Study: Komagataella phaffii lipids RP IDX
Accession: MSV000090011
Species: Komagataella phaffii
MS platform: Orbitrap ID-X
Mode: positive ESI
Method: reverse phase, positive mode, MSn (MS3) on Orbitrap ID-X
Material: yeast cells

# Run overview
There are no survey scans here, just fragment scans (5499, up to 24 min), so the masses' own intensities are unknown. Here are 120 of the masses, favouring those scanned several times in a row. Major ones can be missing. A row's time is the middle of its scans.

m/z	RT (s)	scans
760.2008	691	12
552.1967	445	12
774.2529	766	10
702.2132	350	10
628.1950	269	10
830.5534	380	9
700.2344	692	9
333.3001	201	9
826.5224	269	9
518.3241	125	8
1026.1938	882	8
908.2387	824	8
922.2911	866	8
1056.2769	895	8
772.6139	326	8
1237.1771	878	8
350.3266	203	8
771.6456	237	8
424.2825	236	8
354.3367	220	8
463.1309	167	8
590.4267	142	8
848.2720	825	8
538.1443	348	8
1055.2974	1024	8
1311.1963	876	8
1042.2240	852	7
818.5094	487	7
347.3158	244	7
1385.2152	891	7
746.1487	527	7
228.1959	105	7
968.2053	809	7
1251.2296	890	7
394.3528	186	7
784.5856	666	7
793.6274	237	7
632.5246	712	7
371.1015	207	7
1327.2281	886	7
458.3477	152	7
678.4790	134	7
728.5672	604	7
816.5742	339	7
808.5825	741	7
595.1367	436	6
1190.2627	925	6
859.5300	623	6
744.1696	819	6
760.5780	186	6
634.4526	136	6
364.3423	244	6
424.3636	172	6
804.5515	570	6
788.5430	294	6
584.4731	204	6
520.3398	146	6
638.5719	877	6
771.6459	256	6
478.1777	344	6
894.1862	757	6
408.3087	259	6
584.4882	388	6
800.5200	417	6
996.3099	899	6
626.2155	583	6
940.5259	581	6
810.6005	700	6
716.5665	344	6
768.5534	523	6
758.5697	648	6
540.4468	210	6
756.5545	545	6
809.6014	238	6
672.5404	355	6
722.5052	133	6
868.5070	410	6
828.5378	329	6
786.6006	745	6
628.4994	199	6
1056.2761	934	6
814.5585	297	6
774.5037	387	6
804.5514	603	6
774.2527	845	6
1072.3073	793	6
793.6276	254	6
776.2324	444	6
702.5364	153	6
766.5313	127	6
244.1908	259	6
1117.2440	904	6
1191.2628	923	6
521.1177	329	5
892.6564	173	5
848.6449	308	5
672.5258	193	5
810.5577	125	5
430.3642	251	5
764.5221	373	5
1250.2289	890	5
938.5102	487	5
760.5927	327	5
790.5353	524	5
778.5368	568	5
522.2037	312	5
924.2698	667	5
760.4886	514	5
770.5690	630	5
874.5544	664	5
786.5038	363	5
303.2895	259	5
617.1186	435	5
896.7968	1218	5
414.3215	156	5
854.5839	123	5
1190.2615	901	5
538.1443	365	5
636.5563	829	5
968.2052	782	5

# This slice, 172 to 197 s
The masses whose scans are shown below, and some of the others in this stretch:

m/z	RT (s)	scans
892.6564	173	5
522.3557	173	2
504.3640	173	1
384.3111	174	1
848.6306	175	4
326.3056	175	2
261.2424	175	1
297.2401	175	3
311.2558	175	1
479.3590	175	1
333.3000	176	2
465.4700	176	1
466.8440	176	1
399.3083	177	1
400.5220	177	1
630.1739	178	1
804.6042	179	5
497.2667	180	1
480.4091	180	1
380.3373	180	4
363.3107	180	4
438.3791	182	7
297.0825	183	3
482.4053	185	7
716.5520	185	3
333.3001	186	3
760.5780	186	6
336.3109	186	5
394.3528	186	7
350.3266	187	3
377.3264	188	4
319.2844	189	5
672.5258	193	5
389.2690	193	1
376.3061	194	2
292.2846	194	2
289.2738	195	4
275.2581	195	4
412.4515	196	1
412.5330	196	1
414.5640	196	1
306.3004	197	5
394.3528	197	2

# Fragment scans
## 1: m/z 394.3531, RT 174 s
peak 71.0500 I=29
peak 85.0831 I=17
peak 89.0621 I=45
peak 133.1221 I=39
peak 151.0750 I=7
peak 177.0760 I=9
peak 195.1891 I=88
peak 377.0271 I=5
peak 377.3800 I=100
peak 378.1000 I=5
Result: Small ions: 151.0750 C9H11O2+, 133.1221 C7H17O2+.

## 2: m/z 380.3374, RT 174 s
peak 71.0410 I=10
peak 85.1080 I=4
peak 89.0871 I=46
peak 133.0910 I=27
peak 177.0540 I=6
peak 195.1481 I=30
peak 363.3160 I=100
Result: Best ion formula, uncertain: C20H46NO5+. This scan alone may not settle the call. Some main peaks are unassigned, so the spectrum may be mixed.

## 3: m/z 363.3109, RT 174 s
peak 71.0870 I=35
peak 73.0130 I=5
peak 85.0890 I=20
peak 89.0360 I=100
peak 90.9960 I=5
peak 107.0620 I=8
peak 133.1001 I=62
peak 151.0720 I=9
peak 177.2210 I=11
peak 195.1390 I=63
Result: Best ion formula, uncertain: C20H43O5+. This scan alone may not settle the call.

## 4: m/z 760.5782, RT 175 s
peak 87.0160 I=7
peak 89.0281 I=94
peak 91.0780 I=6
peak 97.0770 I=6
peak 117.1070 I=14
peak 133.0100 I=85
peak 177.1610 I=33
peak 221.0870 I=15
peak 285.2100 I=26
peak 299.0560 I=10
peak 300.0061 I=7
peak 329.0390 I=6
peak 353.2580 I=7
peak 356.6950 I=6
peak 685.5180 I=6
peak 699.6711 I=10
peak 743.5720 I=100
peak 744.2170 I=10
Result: The ion is C38H82NO13+. This scan alone may not settle the call.

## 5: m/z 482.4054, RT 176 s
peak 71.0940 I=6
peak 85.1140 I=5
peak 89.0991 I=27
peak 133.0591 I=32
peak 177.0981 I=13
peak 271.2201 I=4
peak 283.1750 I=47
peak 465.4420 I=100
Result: The ion is C25H56NO7+. This scan alone may not settle the call. Some main peaks are unassigned, so the spectrum may be mixed.

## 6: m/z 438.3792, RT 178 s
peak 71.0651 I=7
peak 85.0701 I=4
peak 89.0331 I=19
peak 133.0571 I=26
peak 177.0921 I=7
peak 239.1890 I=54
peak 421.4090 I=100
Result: The ion is C23H52NO6+. This scan alone may not settle the call. Some main peaks are unassigned, so the spectrum may be mixed.

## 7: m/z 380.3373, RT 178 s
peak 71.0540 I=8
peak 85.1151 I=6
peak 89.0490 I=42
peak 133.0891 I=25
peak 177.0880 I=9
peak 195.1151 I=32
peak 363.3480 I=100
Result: The ion is C20H46NO5+. This scan alone may not settle the call. Some main peaks are unassigned, so the spectrum may be mixed.

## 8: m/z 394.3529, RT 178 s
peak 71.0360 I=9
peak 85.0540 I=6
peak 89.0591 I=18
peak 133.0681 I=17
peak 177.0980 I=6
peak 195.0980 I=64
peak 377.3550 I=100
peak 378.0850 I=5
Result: The ion is C21H48NO5+. This scan alone may not settle the call. Some main peaks are unassigned, so the spectrum may be mixed.

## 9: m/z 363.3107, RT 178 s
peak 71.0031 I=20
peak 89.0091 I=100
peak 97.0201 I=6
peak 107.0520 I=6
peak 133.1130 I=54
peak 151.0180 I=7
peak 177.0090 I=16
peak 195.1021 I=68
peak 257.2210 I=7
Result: The ion is C20H43O5+. This scan alone may not settle the call. Some main peaks are unassigned, so the spectrum may be mixed.

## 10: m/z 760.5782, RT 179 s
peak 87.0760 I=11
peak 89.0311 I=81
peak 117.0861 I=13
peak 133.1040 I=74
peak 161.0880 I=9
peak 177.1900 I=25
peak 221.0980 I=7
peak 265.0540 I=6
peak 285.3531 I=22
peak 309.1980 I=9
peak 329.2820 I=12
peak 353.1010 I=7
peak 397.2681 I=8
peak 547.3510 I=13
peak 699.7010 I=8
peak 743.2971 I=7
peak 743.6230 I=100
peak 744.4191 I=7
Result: The ion is C38H82NO13+. This scan alone may not settle the call.

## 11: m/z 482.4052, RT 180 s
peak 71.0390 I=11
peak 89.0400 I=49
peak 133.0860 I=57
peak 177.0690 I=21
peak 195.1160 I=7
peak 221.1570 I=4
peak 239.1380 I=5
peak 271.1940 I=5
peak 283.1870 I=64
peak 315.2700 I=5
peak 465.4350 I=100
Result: The ion is C25H56NO7+. This scan alone may not settle the call. Some main peaks are unassigned, so the spectrum may be mixed.

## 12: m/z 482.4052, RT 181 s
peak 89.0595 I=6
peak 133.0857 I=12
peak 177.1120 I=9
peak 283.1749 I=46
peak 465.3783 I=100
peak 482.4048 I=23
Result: Precursor loses NH3 to 465.3783. Ion C25H56NO7+, likely [M+NH4]+ of C25H52O7; structure open. Confidence 0.88. Class: Organooxygen compounds.
Ranked candidates for C25H52O7 [M+NH4]+:
- CCCCCCCCCCCCCOCCOCCOCCOCCOCCOCCO 33%
- CC(C)CCCCCCCCCCOCCOCCOCCOCCOCCOCCO 15%
- not listed 52%

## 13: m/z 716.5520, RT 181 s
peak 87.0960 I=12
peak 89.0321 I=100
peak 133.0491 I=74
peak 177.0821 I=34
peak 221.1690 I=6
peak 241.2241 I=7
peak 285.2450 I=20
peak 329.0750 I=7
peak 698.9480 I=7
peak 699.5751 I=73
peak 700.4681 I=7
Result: The ion is C36H78NO12+. This scan alone may not settle the call.

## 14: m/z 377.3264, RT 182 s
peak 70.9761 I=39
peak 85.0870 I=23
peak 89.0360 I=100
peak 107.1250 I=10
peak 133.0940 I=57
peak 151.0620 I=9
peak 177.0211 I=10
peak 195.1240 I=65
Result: The ion is C21H45O5+. This scan alone may not settle the call. Some main peaks are unassigned, so the spectrum may be mixed.

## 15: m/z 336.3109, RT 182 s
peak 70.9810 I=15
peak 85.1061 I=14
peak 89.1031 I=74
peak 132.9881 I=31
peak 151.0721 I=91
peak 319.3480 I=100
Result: The ion is C18H42NO4+. This scan alone may not settle the call. Some main peaks are unassigned, so the spectrum may be mixed.

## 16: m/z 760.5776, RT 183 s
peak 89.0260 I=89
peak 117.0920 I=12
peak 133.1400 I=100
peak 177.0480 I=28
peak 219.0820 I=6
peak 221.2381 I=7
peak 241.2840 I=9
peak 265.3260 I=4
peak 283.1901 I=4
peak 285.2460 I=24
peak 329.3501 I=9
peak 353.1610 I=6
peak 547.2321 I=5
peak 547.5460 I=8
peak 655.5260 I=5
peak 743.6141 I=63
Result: The ion is C38H82NO13+. This scan alone may not settle the call.

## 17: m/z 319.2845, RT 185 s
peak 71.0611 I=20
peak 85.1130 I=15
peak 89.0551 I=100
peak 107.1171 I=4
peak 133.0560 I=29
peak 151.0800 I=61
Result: The ion is C18H39O4+. Another ion of the same compound would help confirm this. Some main peaks are unassigned, so the spectrum may be mixed.

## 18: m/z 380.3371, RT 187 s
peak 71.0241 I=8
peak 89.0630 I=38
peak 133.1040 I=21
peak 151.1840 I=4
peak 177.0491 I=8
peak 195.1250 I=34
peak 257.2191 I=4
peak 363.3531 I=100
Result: The ion is C20H46NO5+. This scan alone may not settle the call. Some main peaks are unassigned, so the spectrum may be mixed.

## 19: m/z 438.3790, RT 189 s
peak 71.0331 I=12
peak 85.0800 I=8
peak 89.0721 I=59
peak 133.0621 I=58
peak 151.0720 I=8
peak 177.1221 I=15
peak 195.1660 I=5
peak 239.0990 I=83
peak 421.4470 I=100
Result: The ion is C23H52NO6+. This scan alone may not settle the call. Some main peaks are unassigned, so the spectrum may be mixed.

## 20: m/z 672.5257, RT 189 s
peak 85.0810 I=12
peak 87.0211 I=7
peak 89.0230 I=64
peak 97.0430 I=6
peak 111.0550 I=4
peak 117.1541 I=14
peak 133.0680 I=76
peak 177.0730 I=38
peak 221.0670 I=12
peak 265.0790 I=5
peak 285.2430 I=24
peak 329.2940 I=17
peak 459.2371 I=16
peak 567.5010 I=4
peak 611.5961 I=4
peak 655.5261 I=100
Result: The ion is C34H74NO11+. This scan alone may not settle the call.

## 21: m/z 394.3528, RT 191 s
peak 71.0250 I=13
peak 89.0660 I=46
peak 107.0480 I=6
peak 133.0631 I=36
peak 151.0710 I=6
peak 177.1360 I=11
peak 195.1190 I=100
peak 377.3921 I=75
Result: The ion is C21H48NO5+. This scan alone may not settle the call. Some main peaks are unassigned, so the spectrum may be mixed.

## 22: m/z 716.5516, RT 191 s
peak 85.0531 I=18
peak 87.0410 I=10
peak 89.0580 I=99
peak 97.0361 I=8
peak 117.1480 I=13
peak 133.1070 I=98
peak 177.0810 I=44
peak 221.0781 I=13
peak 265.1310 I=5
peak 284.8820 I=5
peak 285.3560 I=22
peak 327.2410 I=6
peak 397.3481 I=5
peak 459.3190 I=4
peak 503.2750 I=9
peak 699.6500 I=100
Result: Best ion formula, uncertain: C36H78NO12+. This scan alone may not settle the call.

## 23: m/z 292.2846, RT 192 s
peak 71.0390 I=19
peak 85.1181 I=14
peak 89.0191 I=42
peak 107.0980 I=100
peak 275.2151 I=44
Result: The ion is C16H38NO3+. This scan alone may not settle the call. Some main peaks are unassigned, so the spectrum may be mixed.

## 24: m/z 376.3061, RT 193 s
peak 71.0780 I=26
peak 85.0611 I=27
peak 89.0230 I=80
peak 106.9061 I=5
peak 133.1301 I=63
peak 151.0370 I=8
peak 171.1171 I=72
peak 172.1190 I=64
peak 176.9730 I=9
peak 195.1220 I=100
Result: Small ions: 172.1190 C6H14N5O+, 89.0230 C3H5O3+.

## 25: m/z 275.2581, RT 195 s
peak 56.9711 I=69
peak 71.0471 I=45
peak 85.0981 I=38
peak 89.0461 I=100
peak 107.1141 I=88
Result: The ion is C16H35O3+. This scan alone may not settle the call. Some main peaks are unassigned, so the spectrum may be mixed.

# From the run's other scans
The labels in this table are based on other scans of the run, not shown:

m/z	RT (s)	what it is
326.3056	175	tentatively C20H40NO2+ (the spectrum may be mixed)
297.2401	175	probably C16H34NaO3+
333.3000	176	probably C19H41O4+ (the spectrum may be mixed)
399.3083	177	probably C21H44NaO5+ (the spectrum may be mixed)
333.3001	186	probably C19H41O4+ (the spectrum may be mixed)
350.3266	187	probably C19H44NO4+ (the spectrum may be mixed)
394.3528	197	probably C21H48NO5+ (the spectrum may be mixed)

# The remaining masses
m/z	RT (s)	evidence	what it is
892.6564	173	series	probably an ethoxylated polymer, one of a series 44.026 Da apart in neutral mass
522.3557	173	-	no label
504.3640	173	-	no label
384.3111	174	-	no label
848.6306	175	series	probably an ethoxylated polymer, one of a series 44.026 Da apart in neutral mass
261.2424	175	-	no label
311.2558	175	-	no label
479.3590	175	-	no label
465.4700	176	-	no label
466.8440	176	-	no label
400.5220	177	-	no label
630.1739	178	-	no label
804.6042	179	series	probably an ethoxylated polymer, one of a series 44.026 Da apart in neutral mass
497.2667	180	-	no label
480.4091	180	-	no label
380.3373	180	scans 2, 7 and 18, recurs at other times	tentatively C20H46NO5+ (the spectrum may be mixed) (perhaps background, or a peak's tail)
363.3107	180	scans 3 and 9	tentatively C20H43O5+
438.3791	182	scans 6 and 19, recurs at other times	probably C23H52NO6+ (the spectrum may be mixed) (perhaps background, or a peak's tail)
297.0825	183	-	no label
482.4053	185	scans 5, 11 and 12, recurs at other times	probably C25H52O7 [M+NH4]+ (perhaps background, or a peak's tail)
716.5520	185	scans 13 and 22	probably C36H78NO12+, in a PEG-type series, so probably a contaminant
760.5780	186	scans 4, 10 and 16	probably C38H82NO13+, in a PEG-type series, so probably a contaminant
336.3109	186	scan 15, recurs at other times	probably C18H42NO4+ (the spectrum may be mixed) (perhaps background, or a peak's tail)
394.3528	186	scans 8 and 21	probably C21H48NO5+ (the spectrum may be mixed)
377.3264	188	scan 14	probably C21H45O5+ (the spectrum may be mixed)
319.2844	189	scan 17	probably C18H39O4+ (the spectrum may be mixed)
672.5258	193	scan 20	probably C34H74NO11+, in a PEG-type series, so probably a contaminant
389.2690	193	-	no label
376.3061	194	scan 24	no label
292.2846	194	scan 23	probably C16H38NO3+ (the spectrum may be mixed)
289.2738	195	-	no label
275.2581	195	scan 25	probably C16H35O3+ (the spectrum may be mixed)
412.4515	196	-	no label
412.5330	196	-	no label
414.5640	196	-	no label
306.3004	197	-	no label